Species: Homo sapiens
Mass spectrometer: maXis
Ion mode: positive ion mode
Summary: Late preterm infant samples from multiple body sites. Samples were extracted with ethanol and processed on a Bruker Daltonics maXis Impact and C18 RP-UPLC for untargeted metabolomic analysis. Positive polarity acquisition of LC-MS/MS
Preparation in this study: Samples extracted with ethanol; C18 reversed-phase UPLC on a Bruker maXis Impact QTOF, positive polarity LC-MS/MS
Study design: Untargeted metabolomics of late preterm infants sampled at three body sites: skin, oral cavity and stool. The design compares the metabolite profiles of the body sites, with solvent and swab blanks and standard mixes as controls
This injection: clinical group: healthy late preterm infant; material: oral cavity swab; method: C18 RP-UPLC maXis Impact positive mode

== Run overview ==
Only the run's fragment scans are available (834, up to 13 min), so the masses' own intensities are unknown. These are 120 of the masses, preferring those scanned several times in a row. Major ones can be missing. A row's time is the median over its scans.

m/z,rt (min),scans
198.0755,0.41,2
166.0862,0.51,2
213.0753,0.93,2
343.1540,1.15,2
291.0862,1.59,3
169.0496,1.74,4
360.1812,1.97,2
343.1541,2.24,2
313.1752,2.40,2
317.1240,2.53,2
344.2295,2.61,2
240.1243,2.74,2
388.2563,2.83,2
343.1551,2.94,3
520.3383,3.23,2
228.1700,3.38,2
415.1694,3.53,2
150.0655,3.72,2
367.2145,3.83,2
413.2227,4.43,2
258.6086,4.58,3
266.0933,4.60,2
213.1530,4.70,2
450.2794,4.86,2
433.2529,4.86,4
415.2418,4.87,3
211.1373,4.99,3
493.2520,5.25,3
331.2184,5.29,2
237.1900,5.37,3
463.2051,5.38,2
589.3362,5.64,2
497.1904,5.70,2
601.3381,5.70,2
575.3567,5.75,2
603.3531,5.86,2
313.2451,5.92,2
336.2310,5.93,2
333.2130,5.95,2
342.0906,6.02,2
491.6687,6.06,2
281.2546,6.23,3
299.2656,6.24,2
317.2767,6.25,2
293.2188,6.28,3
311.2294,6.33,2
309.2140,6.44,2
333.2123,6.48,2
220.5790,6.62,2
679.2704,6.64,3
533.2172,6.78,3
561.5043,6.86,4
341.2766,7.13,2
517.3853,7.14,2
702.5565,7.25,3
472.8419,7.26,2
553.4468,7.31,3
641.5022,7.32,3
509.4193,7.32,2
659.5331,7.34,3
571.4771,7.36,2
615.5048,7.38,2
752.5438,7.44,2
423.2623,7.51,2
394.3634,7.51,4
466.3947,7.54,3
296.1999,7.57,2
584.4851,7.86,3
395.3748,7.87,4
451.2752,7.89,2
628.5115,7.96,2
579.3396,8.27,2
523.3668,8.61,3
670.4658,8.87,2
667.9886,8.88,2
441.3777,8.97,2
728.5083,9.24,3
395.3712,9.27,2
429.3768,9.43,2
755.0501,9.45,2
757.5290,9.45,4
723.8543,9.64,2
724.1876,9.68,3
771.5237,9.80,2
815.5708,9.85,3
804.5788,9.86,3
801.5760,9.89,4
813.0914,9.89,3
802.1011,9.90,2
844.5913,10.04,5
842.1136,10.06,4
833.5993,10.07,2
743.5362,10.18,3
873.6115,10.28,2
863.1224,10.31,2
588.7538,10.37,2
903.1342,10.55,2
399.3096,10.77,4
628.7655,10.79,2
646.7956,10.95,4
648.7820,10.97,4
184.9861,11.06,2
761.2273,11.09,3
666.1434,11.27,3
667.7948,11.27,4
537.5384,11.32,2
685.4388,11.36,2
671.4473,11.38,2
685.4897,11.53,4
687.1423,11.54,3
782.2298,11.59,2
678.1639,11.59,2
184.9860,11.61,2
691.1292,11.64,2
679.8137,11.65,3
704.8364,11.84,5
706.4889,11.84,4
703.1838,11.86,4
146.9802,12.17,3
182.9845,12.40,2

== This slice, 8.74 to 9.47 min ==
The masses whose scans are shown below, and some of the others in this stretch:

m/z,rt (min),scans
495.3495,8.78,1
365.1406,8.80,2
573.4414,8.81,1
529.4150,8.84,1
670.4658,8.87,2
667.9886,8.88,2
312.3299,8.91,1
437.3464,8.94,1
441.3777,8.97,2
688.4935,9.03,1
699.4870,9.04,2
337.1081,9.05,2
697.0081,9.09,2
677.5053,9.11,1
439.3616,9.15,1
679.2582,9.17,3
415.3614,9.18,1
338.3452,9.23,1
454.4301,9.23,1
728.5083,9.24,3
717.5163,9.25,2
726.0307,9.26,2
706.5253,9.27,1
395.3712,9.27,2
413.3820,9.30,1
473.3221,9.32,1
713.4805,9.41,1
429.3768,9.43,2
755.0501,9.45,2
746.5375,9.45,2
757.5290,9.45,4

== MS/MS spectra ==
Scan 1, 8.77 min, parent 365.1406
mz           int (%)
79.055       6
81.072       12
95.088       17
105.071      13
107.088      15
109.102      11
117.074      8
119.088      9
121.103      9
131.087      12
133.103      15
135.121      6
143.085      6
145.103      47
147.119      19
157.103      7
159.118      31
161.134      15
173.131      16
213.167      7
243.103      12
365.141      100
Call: Ion formula probably C22H21O5+. Estimated probability 0.64.
Peak assignments:
79.055: C6H7+
95.088: C7H11+
105.071: C8H9+
109.102: C8H13+
121.103: C9H13+
131.087: C10H11+
133.103: C10H13+
143.085: C11H11+
145.103: C11H13+
159.118: C12H15+
243.103: C15H15O3+ loss of C7H6O2
365.141: C22H21O5+ (precursor)

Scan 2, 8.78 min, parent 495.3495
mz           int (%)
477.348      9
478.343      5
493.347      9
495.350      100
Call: Ion formula probably C30H48NaO4+. This scan alone may not settle the call.

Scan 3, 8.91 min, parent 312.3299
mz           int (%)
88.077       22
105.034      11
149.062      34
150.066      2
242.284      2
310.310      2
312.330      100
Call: Ion formula probably C20H42NO+. This scan alone may not settle the call.

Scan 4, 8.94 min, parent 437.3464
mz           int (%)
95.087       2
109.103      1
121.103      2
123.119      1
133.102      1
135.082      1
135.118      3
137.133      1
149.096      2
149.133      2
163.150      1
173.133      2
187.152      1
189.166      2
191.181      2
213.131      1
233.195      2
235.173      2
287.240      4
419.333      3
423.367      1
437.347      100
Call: Ion formula C30H45O2+; adduct and structure open. Estimated probability 0.93. Class: Prenol lipids. This scan alone may not settle the call.
Peak assignments:
95.087: C7H11+
109.103: C8H13+
121.103: C9H13+
123.119: C9H15+
133.102: C10H13+
135.082: C9H11O+
135.118: C10H15+
137.133: C10H17+
149.096: C10H13O+
149.133: C11H17+
163.150: C12H19+
173.133: C13H17+
189.166: C14H21+
191.181: C14H23+
235.173: C15H23O2+
287.240: C20H31O+ loss of C10H14O
419.333: C30H43O+ loss of H2O
437.347: C30H45O2+ (precursor)
Possible structures for C30H44O2 [M+H]+ (probability):
0.10 CC1(C)CCC2(C)CCC3(C)C(=CC(=O)C4C5(C)C=CC(=O)C(C)(C)C5CCC43C)C2C1 (in silico)
0.08 CC1CCC2(C)CCC3(C)C(=CC(=O)C4C5(C)C=CC(=O)C(C)(C)C5CCC43C)C2C1C (in silico)
0.03 CC1(C)CCC2(C)CCC3(C)C(C(=O)C=C4C5(C)C=CC(=O)C(C)(C)C5CCC43C)C2C1
0.79 other

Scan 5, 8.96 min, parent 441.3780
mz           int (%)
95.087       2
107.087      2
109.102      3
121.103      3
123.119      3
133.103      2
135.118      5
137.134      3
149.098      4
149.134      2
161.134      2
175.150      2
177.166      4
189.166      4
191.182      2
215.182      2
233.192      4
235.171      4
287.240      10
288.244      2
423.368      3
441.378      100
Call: Likely 11-oxo-alpha-amyrin, CC1CCC2(C)CCC3(C)C(=CC(=O)C4C5(C)CCC(O)C(C)(C)C5CCC43C)C2C1C (C30H48O2, [M+H]+). Estimated probability 0.73. Class: Prenol lipids.
Peak assignments:
95.087: C7H11+
107.087: C8H11+
109.102: C8H13+
121.103: C9H13+
123.119: C9H15+
135.118: C10H15+
137.134: C10H17+
149.098: C10H13O+
149.134: C11H17+
161.134: C12H17+
175.150: C13H19+
177.166: C13H21+
189.166: C14H21+
191.182: C14H23+
215.182: C16H23+
233.192: C16H25O+
235.171: C15H23O2+
287.240: C20H31O+ loss of C10H18O
423.368: C30H47O+ loss of H2O
441.378: C30H49O2+ (precursor)
Possible structures for C30H48O2 [M+H]+ (probability):
0.73 11-oxo-alpha-amyrin, CC1CCC2(C)CCC3(C)C(=CC(=O)C4C5(C)CCC(O)C(C)(C)C5CCC43C)C2C1C
0.16 11-oxo-beta-amyrin, CC1(C)CCC2(C)CCC3(C)C(=CC(=O)C4C5(C)CCC(O)C(C)(C)C5CCC43C)C2C1
0.11 other

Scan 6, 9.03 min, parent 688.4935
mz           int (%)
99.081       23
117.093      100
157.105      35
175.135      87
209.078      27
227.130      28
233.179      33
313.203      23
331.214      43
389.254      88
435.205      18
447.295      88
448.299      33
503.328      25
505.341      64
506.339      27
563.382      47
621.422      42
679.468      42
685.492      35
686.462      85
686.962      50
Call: Ion formula probably C37H70NO10+. Another ion of the same compound would help confirm this. Estimated probability 0.67.
Peak assignments:
99.081: C6H11O+
117.093: C6H13O2+
313.203: C17H29O5+
331.214: C17H31O6+
389.254: C20H37O7+
447.295: C23H43O8+
503.328: C26H47O9+ loss of C11H23NO
505.341: C26H49O9+ loss of C11H21NO
506.339: C25H48NO9+ loss of C12H22O
563.382: C29H55O10+ loss of C8H15N

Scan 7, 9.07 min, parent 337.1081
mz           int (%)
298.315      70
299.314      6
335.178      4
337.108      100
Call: Ion formula probably C18H18NaO5+. This scan alone may not settle the call.

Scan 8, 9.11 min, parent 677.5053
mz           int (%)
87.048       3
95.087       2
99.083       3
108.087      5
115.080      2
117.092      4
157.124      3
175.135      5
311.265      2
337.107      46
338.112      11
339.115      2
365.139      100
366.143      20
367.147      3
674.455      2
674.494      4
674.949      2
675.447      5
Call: Ion formula probably C37H70N2NaO7+. This scan alone may not settle the call.

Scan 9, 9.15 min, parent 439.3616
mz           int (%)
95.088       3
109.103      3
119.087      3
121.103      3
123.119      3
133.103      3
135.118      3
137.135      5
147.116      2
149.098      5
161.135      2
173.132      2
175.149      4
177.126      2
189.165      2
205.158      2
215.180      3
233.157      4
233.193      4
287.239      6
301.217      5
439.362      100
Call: Likely formula C30H46O2 ([M+H]+, ion C30H47O2+). Estimated probability 0.91. Class: Prenol lipids. This scan alone may not settle the call.
Peak assignments:
95.088: C7H11+
109.103: C8H13+
119.087: C9H11+
121.103: C9H13+
123.119: C9H15+
133.103: C10H13+
135.118: C10H15+
147.116: C11H15+
149.098: C10H13O+
173.132: C13H17+
175.149: C13H19+
177.126: C12H17O+
189.165: C14H21+
205.158: C14H21O+
215.180: C16H23+
233.193: C16H25O+
287.239: C20H31O+ loss of C10H16O
301.217: C20H29O2+ loss of C10H18
439.362: C30H47O2+ (precursor)
Possible structures for C30H46O2 [M+H]+ (probability):
0.07 Olean-12-ene-3,11-dione, CC1(C)CCC2(C)CCC3(C)C(=CC(=O)C4C5(C)CCC(=O)C(C)(C)C5CCC43C)C2C1
0.05 CC1CCC2(C)CCC3(C)C(=CC(=O)C4C5(C)CCC(=O)C(C)(C)C5CCC43C)C2C1C
0.05 CC1(CO)CCC2(C)CCC3(C)C(=CC(=O)C4C5(C)CC=CC(C)(C)C5CCC43C)C2C1
0.83 other

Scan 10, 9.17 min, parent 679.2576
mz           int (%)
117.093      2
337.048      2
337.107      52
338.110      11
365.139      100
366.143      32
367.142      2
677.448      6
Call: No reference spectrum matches. Formula candidates: C33H43O15+ 0.35; C31H44NaO15+ 0.13.

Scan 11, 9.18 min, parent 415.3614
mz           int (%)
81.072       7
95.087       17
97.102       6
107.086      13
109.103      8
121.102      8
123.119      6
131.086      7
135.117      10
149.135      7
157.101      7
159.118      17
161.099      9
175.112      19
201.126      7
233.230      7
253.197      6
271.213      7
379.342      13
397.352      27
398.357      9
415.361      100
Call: Likely formula C28H46O2 ([M+H]+, ion C28H47O2+). This scan alone may not settle the call. Estimated probability 0.77.
Peak assignments:
81.072: C6H9+
95.087: C7H11+
97.102: C7H13+
107.086: C8H11+
109.103: C8H13+
121.102: C9H13+
123.119: C9H15+
131.086: C10H11+
135.117: C10H15+
157.101: C12H13+
159.118: C12H15+
175.112: C12H15O+
201.126: C14H17O+
415.361: C28H47O2+ (precursor)
Possible structures for C28H46O2 [M+H]+ (probability):
0.21 CC(C)C(C)CCC(C)C1CCC2C3C(C=O)=C4CC(O)CCC4(C)C3CCC12C
0.20 C=C1C(=CC=C2CCCC3(C)C2CCC3C(C)CCC(C)C(C)C)CC(O)CC1O
0.05 CCC(CCCC1CCC2C3C(=O)C=C4CC(O)CCC4(C)C3CCC12C)C(C)C
0.04 CC(CCCC(C)(C)C)C1CCC2C3C(=O)C=C4CC(O)CCC4(C)C3CCC12C
0.03 7-Ketocampesterol, CC(C)C(C)CCC(C)C1CCC2C3C(=O)C=C4CC(O)CCC4(C)C3CCC12C
0.47 other

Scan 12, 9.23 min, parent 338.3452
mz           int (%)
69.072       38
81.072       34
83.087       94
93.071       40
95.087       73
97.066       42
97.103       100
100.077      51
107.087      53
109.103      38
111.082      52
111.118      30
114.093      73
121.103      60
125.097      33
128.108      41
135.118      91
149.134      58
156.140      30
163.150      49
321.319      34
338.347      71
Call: A weak lead: FA 22:1 amide, C22H43NO, [M+H]+. Estimated probability 0.98.
Peak assignments:
69.072: C5H9+
83.087: C6H11+
93.071: C7H9+
95.087: C7H11+
97.066: C6H9O+
97.103: C7H13+
100.077: C5H10NO+
107.087: C8H11+
109.103: C8H13+
111.082: C7H11O+
111.118: C8H15+
114.093: C6H12NO+
121.103: C9H13+
125.097: C8H13O+
128.108: C7H14NO+
135.118: C10H15+
149.134: C11H17+
156.140: C9H18NO+ loss of C13H26
163.150: C12H19+
321.319: C22H41O+ loss of NH3

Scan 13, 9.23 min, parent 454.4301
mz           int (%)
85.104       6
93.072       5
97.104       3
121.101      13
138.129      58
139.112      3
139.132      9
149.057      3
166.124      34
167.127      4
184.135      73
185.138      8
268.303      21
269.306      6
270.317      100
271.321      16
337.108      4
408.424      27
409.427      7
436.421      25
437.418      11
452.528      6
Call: Tentatively 10-(octadecylamino)-10-oxodecanoic acid, CCCCCCCCCCCCCCCCCCNC(=O)CCCCCCCCC(=O)O or a related isomer (C28H55NO3, [M+H]+). Estimated probability 0.60. Class: Fatty Acyls. This scan alone may not settle the call.
Peak assignments:
121.101: C9H13+
138.129: C9H16N+
166.124: C10H16NO+
184.135: C10H18NO2+
268.303: C18H38N+ loss of C10H18O3
270.317: C18H40N+ loss of C10H16O3
408.424: C27H54NO+ loss of CH2O2
436.421: C28H54NO2+ loss of H2O

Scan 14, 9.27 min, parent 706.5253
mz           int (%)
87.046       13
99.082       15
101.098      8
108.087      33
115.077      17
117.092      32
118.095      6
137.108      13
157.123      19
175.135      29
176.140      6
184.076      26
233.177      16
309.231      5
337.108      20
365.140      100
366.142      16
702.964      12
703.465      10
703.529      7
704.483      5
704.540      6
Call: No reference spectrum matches. Formula: undetermined. Fragments with one fitting formula: 99.082 C6H11O+, 87.046 C4H7O2+.

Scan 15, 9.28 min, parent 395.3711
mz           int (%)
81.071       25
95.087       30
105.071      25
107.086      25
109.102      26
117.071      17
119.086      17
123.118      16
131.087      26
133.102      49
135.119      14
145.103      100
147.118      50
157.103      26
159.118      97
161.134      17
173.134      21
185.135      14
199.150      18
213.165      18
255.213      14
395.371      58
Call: Likely formula C29H50O2 ([M+H-2H2O]+, ion C29H47+). Estimated probability 0.90. Class: Steroids and steroid derivatives.
Peak assignments:
81.071: C6H9+
95.087: C7H11+
105.071: C8H9+
107.086: C8H11+
109.102: C8H13+
117.071: C9H9+
119.086: C9H11+
123.118: C9H15+
131.087: C10H11+
133.102: C10H13+
145.103: C11H13+
147.118: C11H15+
157.103: C12H13+
159.118: C12H15+
161.134: C12H17+
173.134: C13H17+
199.150: C15H19+ loss of C14H28
213.165: C16H21+ loss of C13H26
255.213: C19H27+ loss of C10H20
395.371: C29H47+ (precursor)

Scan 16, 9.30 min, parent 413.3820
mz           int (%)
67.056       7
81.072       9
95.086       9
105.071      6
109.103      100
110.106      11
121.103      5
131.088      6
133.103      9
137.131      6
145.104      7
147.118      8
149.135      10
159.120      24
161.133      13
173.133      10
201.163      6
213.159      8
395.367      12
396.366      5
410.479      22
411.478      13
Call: Comes out with scan 15, and the two masses fit one molecule, C29H50O2, as [M+H-2H2O]+ there and [M+H-H2O]+ here. So this ion is probably C29H49O+.
Peak assignments:
67.056: C5H7+
81.072: C6H9+
95.086: C7H11+
105.071: C8H9+
109.103: C8H13+
121.103: C9H13+
133.103: C10H13+
137.131: C10H17+
147.118: C11H15+
161.133: C12H17+
173.133: C13H17+
201.163: C15H21+
395.367: C29H47+ loss of H2O

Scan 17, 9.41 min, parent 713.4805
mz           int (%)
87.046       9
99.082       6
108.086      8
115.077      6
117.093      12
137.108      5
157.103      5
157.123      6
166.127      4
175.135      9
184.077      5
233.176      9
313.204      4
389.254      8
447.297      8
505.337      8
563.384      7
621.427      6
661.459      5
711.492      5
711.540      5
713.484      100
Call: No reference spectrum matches. Formula: undetermined. Fragments with one fitting formula: 137.108 C8H13N2+, 87.046 C4H7O2+.

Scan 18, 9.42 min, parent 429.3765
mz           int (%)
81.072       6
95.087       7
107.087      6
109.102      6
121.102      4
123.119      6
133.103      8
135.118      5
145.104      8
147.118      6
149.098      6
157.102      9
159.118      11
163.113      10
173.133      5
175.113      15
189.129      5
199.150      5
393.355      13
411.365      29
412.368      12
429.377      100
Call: Tentatively CCC(CCC(C)C1CCC2C3C(=O)C=C4CC(O)CCC4(C)C3CCC12C)C(C)C or a related isomer (C29H48O2, [M+H]+). Estimated probability 0.51.
Peak assignments:
81.072: C6H9+
95.087: C7H11+
107.087: C8H11+
109.102: C8H13+
121.102: C9H13+
133.103: C10H13+
135.118: C10H15+
147.118: C11H15+
149.098: C10H13O+
157.102: C12H13+
159.118: C12H15+
163.113: C11H15O+
173.133: C13H17+
175.113: C12H15O+
189.129: C13H17O+
199.150: C15H19+
393.355: C29H45+ loss of 2 H2O
411.365: C29H47O+ loss of H2O
429.377: C29H49O2+ (precursor)
Possible structures for C29H48O2 [M+H]+ (probability):
0.35 CCC(CCC(C)C1CCC2C3C(=O)C=C4CC(O)CCC4(C)C3CCC12C)C(C)C
0.07 CCC(CCC(C)C1CCC2C3C(C=O)=C4CC(O)CCC4(C)C3CCC12C)C(C)C
0.05 Stigmastane-3,6-dione, CCC(CCC(C)C1CCC2C3CC(=O)C4CC(=O)CCC4(C)C3CCC12C)C(C)C
0.53 other

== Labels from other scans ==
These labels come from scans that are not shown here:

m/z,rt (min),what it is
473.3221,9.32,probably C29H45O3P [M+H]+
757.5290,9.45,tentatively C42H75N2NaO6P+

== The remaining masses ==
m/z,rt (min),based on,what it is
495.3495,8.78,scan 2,tentatively C30H48NaO4+
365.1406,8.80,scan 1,tentatively C22H21O5+
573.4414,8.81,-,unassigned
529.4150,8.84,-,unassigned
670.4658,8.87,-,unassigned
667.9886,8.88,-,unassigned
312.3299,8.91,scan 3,tentatively C20H42NO+
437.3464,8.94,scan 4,probably C30H45O2+
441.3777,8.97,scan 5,"likely 11-oxo-alpha-amyrin, C30H48O2 [M+H]+"
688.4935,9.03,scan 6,tentatively C37H70NO10+
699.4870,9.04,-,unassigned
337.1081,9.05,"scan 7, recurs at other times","tentatively C18H18NaO5+ (perhaps background, or a peak's tail)"
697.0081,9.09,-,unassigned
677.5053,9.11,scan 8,tentatively C37H70N2NaO7+
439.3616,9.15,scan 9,probably C30H46O2 [M+H]+
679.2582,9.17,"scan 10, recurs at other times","unassigned (perhaps background, or a peak's tail)"
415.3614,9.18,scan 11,probably C28H46O2 [M+H]+
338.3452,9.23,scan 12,"tentatively FA 22:1 amide, C22H43NO [M+H]+, usually a lab contaminant"
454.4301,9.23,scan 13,"tentatively 10-(octadecylamino)-10-oxodecanoic acid or an isomer, C28H55NO3 [M+H]+, usually a lab contaminant"
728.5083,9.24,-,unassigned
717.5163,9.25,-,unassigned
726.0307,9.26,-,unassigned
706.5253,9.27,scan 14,unassigned
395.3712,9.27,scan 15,probably C29H50O2 [M+H-2H2O]+
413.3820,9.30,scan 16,probably C29H49O+
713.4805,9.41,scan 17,unassigned
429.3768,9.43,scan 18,"tentatively CCC(CCC(C)C1CCC2C3C(=O)C=C4CC(O)CCC4(C)C3CCC12C)C(C)C or an isomer, C29H48O2 [M+H]+"
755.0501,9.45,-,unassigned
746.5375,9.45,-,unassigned